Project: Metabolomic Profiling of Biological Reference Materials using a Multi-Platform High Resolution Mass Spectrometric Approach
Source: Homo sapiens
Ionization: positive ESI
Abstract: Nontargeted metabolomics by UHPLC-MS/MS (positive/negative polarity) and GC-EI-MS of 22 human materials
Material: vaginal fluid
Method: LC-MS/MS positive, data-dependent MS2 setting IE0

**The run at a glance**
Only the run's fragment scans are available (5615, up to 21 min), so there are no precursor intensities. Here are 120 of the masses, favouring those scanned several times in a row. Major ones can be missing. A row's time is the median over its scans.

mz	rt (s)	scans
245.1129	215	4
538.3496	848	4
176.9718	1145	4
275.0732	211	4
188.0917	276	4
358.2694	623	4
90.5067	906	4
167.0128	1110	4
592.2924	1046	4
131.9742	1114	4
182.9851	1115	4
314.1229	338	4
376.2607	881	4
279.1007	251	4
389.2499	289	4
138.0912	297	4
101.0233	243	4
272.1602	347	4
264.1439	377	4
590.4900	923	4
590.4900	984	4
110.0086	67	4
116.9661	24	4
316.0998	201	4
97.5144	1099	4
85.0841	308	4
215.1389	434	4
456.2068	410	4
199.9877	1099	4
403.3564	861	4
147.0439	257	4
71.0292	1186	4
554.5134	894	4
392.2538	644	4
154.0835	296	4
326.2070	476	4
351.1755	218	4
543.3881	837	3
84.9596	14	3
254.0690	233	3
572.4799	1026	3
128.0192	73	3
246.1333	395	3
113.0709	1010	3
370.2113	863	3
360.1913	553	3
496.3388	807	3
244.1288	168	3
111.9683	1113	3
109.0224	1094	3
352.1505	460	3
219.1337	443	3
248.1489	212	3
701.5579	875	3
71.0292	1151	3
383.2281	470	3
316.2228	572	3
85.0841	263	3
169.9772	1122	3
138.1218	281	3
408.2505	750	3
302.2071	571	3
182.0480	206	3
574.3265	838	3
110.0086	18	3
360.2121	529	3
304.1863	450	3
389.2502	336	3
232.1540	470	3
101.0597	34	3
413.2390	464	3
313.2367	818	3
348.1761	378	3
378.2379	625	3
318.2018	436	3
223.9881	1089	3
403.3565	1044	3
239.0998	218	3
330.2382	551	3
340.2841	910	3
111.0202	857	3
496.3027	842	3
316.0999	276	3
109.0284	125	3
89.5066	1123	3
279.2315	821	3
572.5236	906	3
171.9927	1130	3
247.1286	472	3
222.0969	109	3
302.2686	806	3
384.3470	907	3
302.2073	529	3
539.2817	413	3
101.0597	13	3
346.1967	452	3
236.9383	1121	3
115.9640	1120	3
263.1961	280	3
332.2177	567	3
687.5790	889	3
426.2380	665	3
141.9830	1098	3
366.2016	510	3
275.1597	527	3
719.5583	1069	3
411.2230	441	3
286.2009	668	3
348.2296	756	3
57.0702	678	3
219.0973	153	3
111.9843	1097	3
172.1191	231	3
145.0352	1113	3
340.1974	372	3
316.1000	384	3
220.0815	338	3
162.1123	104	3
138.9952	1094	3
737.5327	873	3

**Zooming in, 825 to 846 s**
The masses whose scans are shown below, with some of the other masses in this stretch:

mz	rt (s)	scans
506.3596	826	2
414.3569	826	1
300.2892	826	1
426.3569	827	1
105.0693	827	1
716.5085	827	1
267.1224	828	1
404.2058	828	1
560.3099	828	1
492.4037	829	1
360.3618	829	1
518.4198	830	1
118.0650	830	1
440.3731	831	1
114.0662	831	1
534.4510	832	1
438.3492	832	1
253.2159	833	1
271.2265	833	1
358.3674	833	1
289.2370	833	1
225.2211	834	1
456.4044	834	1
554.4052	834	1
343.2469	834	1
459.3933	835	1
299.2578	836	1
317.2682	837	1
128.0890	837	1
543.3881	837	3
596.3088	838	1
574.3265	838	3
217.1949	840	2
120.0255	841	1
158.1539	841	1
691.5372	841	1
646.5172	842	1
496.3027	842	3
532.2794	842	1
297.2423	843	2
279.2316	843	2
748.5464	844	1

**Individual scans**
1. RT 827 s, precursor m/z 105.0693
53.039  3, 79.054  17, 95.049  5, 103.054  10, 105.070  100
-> Composition C8H9+; not identified further.
Peak assignments: m/z 105.070 C8H9+ precursor; m/z 79.054 C6H7+ (C2H2 lost); m/z 53.039 C4H5+ (C4H4 lost)

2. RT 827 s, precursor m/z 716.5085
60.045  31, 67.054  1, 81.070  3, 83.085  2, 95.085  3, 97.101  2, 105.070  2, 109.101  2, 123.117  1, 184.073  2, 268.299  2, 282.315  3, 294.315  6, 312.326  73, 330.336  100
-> Tentative formulas, best first: C42H70NO8+ 0.88. If right, neutral C42H69NO8, [M+H]+. Under C42H70NO8+: peaks explained: 330.336 C20H44NO2+, 312.326 C20H42NO+, 294.315 C20H40N+, 60.045 C2H6NO+.

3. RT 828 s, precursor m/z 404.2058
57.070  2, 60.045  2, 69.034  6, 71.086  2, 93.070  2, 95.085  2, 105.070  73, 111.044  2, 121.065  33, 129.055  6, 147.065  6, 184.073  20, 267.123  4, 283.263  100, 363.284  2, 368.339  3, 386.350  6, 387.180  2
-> Ion C22H30NO6+, likely [M+NH4]+ of C22H26O6; structure open. This scan alone may not settle the call.
Chance of each structure for C22H26O6 [M+NH4]+: Cc1ccc(C2OC3COC(c4ccc(C)cc4)OC3C(C(O)CO)O2)cc1: 0.42; Cc1ccc(C2OCC(C(O)C(O)C3COC(c4ccc(C)cc4)O3)O2)cc1: 0.08; Cc1ccccc1C1OC2COC(c3ccccc3C)OC2C(C(O)CO)O1: 0.04; Cc1ccc(C2OCC(C3OC(c4ccc(C)cc4)OC3C(O)CO)O2)cc1: 0.03; none of these: 0.43
Peak assignments: m/z 147.065 C6H11O4+; m/z 129.055 C6H9O3+; m/z 121.065 C8H9O+; m/z 105.070 C8H9+; m/z 69.034 C4H5O+

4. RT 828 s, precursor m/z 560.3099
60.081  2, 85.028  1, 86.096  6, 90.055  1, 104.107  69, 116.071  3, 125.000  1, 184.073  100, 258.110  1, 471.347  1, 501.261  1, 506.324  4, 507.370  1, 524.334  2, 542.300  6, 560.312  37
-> By mass alone: 104.107 C5H14NO+, 86.096 C5H12N+.

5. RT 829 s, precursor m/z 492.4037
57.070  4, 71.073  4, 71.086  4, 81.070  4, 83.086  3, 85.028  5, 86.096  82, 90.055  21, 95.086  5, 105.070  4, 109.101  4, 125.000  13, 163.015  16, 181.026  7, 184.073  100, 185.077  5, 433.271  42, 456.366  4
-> By mass alone: 95.086 C7H11+, 90.055 C3H8NO2+, 86.096 C5H12N+.

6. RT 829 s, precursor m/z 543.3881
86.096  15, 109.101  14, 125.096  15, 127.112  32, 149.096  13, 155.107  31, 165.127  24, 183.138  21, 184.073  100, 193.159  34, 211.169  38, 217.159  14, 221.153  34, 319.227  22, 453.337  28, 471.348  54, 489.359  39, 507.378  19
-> By mass alone: 165.127 C11H17O+, 155.107 C9H15O2+, 149.096 C10H13O+, 127.112 C8H15O+, 125.096 C8H13O+, 109.101 C8H13+, 86.096 C5H12N+.

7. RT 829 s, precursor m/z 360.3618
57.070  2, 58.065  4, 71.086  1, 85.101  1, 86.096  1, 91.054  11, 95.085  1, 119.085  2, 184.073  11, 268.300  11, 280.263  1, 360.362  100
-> By mass alone: 119.085 C9H11+, 95.085 C7H11+, 91.054 C7H7+, 86.096 C5H12N+, 85.101 C6H13+, 71.086 C5H11+, 58.065 C3H8N+, 57.070 C4H9+.

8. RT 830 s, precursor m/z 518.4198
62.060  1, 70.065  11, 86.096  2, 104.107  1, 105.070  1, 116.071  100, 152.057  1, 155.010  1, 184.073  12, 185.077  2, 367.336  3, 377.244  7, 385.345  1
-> Best ion formula, uncertain: C32H56NO4+.
Peak assignments: m/z 116.071 C5H10NO2+; m/z 70.065 C4H8N+

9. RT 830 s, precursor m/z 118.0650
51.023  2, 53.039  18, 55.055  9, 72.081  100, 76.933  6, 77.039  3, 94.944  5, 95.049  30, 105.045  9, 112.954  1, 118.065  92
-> Composition C8H8N+; not identified further. Much of the strong signal is not assigned to this ion.

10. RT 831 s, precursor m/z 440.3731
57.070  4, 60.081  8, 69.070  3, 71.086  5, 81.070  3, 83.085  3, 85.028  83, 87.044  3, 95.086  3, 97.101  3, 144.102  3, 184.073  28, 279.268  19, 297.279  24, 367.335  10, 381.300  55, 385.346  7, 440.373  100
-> Level 3: CAR 19:1 | C26H49NO4 | [M+H]+.
Peak assignments: m/z 440.373 C26H50NO4+ precursor; m/z 381.300 C23H41O4+ (C3H9N lost); m/z 297.279 C19H37O2+; m/z 279.268 C19H35O+; m/z 87.044 C4H7O2+; m/z 85.028 C4H5O2+; m/z 71.086 C5H11+; m/z 60.081 C3H10N+; m/z 57.070 C4H9+

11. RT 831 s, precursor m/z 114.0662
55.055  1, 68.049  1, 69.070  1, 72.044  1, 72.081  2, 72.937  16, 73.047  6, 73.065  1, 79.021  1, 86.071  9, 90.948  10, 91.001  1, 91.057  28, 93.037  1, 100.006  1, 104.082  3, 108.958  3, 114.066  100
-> Best ion formula, uncertain: C4H8N3O+. This spectrum alone may not be enough to confirm it.

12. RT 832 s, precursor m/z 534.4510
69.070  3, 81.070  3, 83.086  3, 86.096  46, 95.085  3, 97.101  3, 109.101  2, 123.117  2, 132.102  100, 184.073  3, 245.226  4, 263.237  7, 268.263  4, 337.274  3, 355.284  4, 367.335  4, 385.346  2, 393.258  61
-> By mass alone: 132.102 C6H14NO2+, 86.096 C5H12N+.

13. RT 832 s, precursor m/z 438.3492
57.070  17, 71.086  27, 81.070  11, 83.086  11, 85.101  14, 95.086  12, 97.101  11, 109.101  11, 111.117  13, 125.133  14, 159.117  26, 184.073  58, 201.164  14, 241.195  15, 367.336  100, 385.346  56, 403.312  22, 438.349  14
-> Mass differences fit H2O + NH3 to 403.312. By mass alone: 159.117 C12H15+, 125.133 C9H17+, 111.117 C8H15+, 109.101 C8H13+, 97.101 C7H13+, 95.086 C7H11+, 85.101 C6H13+, 83.086 C6H11+, 81.070 C6H9+, 71.086 C5H11+, 57.070 C4H9+.

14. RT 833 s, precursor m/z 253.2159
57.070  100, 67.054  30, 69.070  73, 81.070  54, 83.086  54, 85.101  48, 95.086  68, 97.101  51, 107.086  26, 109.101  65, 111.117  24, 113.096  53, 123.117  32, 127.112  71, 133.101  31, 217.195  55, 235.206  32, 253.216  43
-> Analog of FA 18:1; mass difference -30.0470, -C2H6. Formula C16H28O2, [M+H]+. The link is tentative.
Peak assignments: m/z 253.216 C16H29O2+ precursor; m/z 235.206 C16H27O+ (H2O lost); m/z 217.195 C16H25+ (2 H2O lost); m/z 133.101 C10H13+; m/z 127.112 C8H15O+; m/z 123.117 C9H15+; m/z 113.096 C7H13O+; m/z 111.117 C8H15+; m/z 109.101 C8H13+; m/z 107.086 C8H11+; m/z 97.101 C7H13+; m/z 95.086 C7H11+; m/z 85.101 C6H13+; m/z 83.086 C6H11+; m/z 81.070 C6H9+; m/z 69.070 C5H9+; m/z 67.054 C5H7+; m/z 57.070 C4H9+

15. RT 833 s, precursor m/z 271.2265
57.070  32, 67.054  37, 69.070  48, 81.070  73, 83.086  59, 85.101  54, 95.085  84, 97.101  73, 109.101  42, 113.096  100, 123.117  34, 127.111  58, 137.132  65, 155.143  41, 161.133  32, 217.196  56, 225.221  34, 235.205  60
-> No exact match. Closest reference: 9,10-Dihydroxystearic acid, CCCCCCCCC(O)C(O)CCCCCCCC(=O)O ([M+H-H2O]+ 299.2581), shifted by -28.0313 (-C2H4). Ion formula C16H31O3+. The formula is firmer than the structure.
Peak assignments: m/z 235.205 C16H27O+ (2 H2O lost); m/z 225.221 C15H29O+ (CH2O2 lost); m/z 155.143 C10H19O+; m/z 127.111 C8H15O+; m/z 123.117 C9H15+; m/z 113.096 C7H13O+; m/z 109.101 C8H13+; m/z 97.101 C7H13+; m/z 95.085 C7H11+; m/z 85.101 C6H13+; m/z 83.086 C6H11+; m/z 81.070 C6H9+; m/z 69.070 C5H9+; m/z 67.054 C5H7+; m/z 57.070 C4H9+

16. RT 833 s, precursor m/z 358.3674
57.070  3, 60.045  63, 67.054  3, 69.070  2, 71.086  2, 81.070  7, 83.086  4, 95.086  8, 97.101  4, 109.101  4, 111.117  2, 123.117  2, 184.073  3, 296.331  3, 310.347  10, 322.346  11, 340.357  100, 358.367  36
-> Ion C22H48NO2+, likely [M+H]+ of C22H47NO2; structure open.
Peak assignments: m/z 358.367 C22H48NO2+ precursor; m/z 340.357 C22H46NO+ (H2O lost); m/z 322.346 C22H44N+ (2 H2O lost); m/z 310.347 C21H44N+ (CH4O2 lost); m/z 97.101 C7H13+; m/z 95.086 C7H11+; m/z 83.086 C6H11+; m/z 81.070 C6H9+; m/z 60.045 C2H6NO+

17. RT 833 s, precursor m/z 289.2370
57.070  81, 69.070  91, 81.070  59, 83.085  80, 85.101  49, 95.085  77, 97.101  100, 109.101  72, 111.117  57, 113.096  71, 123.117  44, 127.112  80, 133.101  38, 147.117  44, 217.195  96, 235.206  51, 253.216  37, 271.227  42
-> Composition C16H33O4+; not identified further.
Peak assignments: m/z 271.227 C16H31O3+ (H2O lost); m/z 253.216 C16H29O2+ (2 H2O lost); m/z 235.206 C16H27O+ (3 H2O lost); m/z 217.195 C16H25+; m/z 147.117 C11H15+; m/z 133.101 C10H13+; m/z 127.112 C8H15O+; m/z 123.117 C9H15+; m/z 113.096 C7H13O+; m/z 111.117 C8H15+; m/z 109.101 C8H13+; m/z 97.101 C7H13+; m/z 95.085 C7H11+; m/z 85.101 C6H13+; m/z 83.085 C6H11+; m/z 81.070 C6H9+; m/z 69.070 C5H9+; m/z 57.070 C4H9+

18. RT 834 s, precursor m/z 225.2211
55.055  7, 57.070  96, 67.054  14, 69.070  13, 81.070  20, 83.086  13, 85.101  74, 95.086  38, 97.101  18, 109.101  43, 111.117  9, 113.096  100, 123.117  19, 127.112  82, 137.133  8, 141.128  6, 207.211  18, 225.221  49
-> Composition C15H29O+; not identified further.
Peak assignments: m/z 225.221 C15H29O+ precursor; m/z 207.211 C15H27+ (H2O lost); m/z 141.128 C9H17O+ (C6H12 lost); m/z 137.133 C10H17+ (C5H12O lost); m/z 127.112 C8H15O+ (C7H14 lost); m/z 123.117 C9H15+; m/z 113.096 C7H13O+; m/z 111.117 C8H15+; m/z 109.101 C8H13+; m/z 97.101 C7H13+; m/z 95.086 C7H11+; m/z 85.101 C6H13+; m/z 83.086 C6H11+; m/z 81.070 C6H9+; m/z 69.070 C5H9+; m/z 67.054 C5H7+; m/z 57.070 C4H9+; m/z 55.055 C4H7+

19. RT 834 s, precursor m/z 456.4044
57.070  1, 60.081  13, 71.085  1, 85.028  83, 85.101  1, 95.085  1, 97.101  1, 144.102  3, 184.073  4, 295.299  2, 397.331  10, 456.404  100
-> Fragments are those of a acylcarnitine. Mass fits CAR 20:0, C27H53NO4, as [M+H]+.
Peak assignments: m/z 456.404 C27H54NO4+ precursor; m/z 397.331 C24H45O4+ (C3H9N lost); m/z 85.028 C4H5O2+; m/z 60.081 C3H10N+

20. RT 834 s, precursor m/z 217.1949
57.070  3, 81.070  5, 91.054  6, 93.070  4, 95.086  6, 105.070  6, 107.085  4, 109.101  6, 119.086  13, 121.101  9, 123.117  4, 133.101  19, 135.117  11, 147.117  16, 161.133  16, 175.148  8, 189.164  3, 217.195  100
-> Composition C16H25+; not identified further.
Peak assignments: m/z 217.195 C16H25+ precursor; m/z 189.164 C14H21+ (C2H4 lost); m/z 175.148 C13H19+ (C3H6 lost); m/z 161.133 C12H17+ (C4H8 lost); m/z 147.117 C11H15+ (C5H10 lost); m/z 135.117 C10H15+ (C6H10 lost); m/z 133.101 C10H13+ (C6H12 lost); m/z 123.117 C9H15+ (C7H10 lost); m/z 121.101 C9H13+ (C7H12 lost); m/z 119.086 C9H11+ (C7H14 lost); m/z 109.101 C8H13+; m/z 107.085 C8H11+; m/z 105.070 C8H9+; m/z 95.086 C7H11+; m/z 93.070 C7H9+; m/z 91.054 C7H7+; m/z 81.070 C6H9+; m/z 57.070 C4H9+

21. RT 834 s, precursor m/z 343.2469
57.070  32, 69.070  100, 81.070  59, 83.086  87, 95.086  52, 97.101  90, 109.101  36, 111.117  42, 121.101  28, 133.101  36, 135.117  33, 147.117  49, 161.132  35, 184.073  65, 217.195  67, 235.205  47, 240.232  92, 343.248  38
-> By mass alone: 161.132 C12H17+, 147.117 C11H15+, 135.117 C10H15+, 133.101 C10H13+, 121.101 C9H13+, 111.117 C8H15+, 109.101 C8H13+, 97.101 C7H13+, 95.086 C7H11+, 83.086 C6H11+, 81.070 C6H9+, 69.070 C5H9+, 57.070 C4H9+.

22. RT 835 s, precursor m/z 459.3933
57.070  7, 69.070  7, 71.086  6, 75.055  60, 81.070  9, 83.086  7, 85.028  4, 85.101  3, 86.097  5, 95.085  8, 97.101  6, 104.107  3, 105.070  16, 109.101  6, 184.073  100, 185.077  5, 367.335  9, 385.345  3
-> By mass alone: 109.101 C8H13+, 105.070 C8H9+, 97.101 C7H13+, 95.085 C7H11+, 83.086 C6H11+, 81.070 C6H9+, 75.055 C2H7N2O+, 71.086 C5H11+, 69.070 C5H9+, 57.070 C4H9+.

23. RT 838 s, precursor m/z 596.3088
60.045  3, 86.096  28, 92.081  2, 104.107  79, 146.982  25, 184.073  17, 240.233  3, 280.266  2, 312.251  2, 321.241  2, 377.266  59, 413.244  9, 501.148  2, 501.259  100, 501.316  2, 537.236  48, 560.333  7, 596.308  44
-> Best ion formula, uncertain: C26H53ClNNaO8P+. Another ion of the same compound would help confirm this.
Peak assignments: m/z 596.308 C26H53ClNNaO8P+ precursor; m/z 560.333 C26H52NNaO8P+ (HCl lost); m/z 537.236 C23H44ClNaO8P+ (C3H9N lost); m/z 104.107 C5H14NO+; m/z 86.096 C5H12N+

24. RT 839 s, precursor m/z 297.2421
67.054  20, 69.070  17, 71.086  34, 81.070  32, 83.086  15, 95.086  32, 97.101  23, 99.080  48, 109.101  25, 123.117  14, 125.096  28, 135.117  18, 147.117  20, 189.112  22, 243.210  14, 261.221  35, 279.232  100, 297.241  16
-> A weak lead: FA 18:2;O, C18H32O3, [M+H]+.
Peak assignments: m/z 297.241 C18H33O3+ precursor; m/z 279.232 C18H31O2+ (H2O lost); m/z 261.221 C18H29O+ (2 H2O lost); m/z 243.210 C18H27+ (3 H2O lost); m/z 147.117 C11H15+; m/z 135.117 C10H15+; m/z 125.096 C8H13O+; m/z 123.117 C9H15+; m/z 109.101 C8H13+; m/z 99.080 C6H11O+; m/z 97.101 C7H13+; m/z 95.086 C7H11+; m/z 83.086 C6H11+; m/z 81.070 C6H9+; m/z 71.086 C5H11+; m/z 69.070 C5H9+; m/z 67.054 C5H7+

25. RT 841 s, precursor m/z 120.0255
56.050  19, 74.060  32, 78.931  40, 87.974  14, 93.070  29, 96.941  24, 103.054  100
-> No confident match or formula.

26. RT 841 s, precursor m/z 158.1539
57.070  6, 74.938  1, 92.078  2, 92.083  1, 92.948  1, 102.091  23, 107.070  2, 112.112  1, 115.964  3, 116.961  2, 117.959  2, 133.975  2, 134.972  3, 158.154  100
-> Ion C9H20NO+, likely [M+H]+ of C9H19NO; structure open.
Chance of each structure for C9H19NO [M+H]+: N,N-dibutylformamide, CCCCN(C=O)CCCC: 0.19; N-(2-methylpropyl)pentanamide, CCCCC(=O)NCC(C)C: 0.05; none of these: 0.76
Peak assignments: m/z 158.154 C9H20NO+ precursor; m/z 112.112 C7H14N+ (C2H6O lost); m/z 102.091 C5H12NO+ (C4H8 lost); m/z 57.070 C4H9+

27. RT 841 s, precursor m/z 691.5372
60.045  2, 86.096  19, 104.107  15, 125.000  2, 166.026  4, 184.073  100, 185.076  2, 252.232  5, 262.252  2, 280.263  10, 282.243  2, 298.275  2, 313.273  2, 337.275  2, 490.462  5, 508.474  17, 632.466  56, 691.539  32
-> A weak lead: SM 32:1;O3, C37H75N2O7P, [M+H]+.
Peak assignments: m/z 691.539 C37H76N2O7P+ precursor; m/z 632.466 C34H67NO7P+ (C3H9N lost); m/z 508.474 C32H62NO3+; m/z 490.462 C32H60NO2+; m/z 280.263 C18H34NO+; m/z 252.232 C16H30NO+; m/z 184.073 C5H15NO4P+; m/z 166.026 C4H9NO4P+; m/z 104.107 C5H14NO+; m/z 86.096 C5H12N+

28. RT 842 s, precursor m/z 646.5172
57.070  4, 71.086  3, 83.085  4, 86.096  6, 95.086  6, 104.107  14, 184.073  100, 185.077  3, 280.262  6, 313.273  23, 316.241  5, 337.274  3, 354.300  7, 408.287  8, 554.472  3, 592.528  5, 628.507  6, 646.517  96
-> A weak lead: PC O-28:0, C36H74NO7P, [M+H-H2O]+.
Peak assignments: m/z 646.517 C36H73NO6P+ precursor; m/z 628.507 C36H71NO5P+ (H2O lost); m/z 408.287 C20H43NO5P+; m/z 354.300 C21H40NO3+; m/z 313.273 C19H37O3+; m/z 184.073 C5H15NO4P+; m/z 104.107 C5H14NO+; m/z 95.086 C7H11+; m/z 86.096 C5H12N+

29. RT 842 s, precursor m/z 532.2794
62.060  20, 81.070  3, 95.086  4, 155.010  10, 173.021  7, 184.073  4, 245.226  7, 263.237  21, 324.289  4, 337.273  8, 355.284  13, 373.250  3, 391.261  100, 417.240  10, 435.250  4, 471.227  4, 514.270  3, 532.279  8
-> Mass differences fit C2H8NO4P to 391.261. Tentative formulas, best first: C22H48NO9P2+ 0.65; C27H44NNaO6P+ 0.17. If right, neutral C22H47NO9P2, [M+H]+. Under C22H48NO9P2+: fragments: 417.240 C21H38O6P+, 391.261 C20H40O5P+, 355.284 C21H39O4+, 337.273 C21H37O3+, 324.289 C20H38NO2+, 263.237 C18H31O+, 245.226 C18H29+, 173.021 C3H10O6P+, 155.010 C3H8O5P+, 95.086 C7H11+, 62.060 C2H8NO+.

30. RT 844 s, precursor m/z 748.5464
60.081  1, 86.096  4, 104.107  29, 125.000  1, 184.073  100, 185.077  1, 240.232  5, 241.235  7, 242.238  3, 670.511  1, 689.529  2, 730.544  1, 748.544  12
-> A weak lead: PS O-34:1, C40H78NO9P, [M+H]+.
Peak assignments: m/z 748.544 C40H79NO9P+ precursor; m/z 240.232 C15H30NO+; m/z 184.073 C5H15NO4P+; m/z 104.107 C5H14NO+; m/z 86.096 C5H12N+

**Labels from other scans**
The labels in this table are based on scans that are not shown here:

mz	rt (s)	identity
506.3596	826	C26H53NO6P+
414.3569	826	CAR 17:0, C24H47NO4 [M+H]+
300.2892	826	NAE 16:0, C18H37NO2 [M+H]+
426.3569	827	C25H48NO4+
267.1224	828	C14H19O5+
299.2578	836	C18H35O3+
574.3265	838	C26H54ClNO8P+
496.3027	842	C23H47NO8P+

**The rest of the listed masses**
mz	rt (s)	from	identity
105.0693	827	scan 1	C8H9+
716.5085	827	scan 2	unknown
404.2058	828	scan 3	probably C22H26O6 [M+NH4]+
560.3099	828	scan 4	unknown
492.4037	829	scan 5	unknown
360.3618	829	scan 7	unknown
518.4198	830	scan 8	tentatively C32H56NO4+
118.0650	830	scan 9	probably C8H8N+ (the spectrum may be mixed)
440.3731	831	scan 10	CAR 19:1, C26H49NO4 [M+H]+
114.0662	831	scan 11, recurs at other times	tentatively C4H8N3O+ (perhaps background, or a peak's tail)
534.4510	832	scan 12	unknown
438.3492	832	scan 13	unknown
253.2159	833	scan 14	probably C16H28O2 [M+H]+
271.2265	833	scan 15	C16H31O3+
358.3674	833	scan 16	probably C22H47NO2 [M+H]+
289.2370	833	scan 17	C16H33O4+
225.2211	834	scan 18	C15H29O+
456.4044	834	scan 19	CAR 20:0, C27H53NO4 [M+H]+
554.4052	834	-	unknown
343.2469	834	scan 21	unknown
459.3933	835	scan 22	unknown
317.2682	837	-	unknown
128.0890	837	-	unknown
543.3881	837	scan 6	unknown
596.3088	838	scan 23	tentatively C26H53ClNNaO8P+
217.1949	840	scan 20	C16H25+
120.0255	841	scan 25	unknown
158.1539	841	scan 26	probably C9H19NO [M+H]+
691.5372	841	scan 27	tentatively SM 32:1;O3, C37H75N2O7P [M+H]+
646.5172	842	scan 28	tentatively PC O-28:0, C36H74NO7P [M+H-H2O]+
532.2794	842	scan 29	unknown
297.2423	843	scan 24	tentatively FA 18:2;O, C18H32O3 [M+H]+
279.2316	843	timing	probably [M+H-H2O]+ of the molecule that gives 297.2423 (tentatively FA 18:2;O)
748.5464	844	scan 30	tentatively PS O-34:1, C40H78NO9P [M+H]+

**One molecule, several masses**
- At 843 s, 2 masses probably come from one molecule, tentatively FA 18:2;O (C18H32O3): 297.2423 [M+H]+ and 279.2316 [M+H-H2O]+.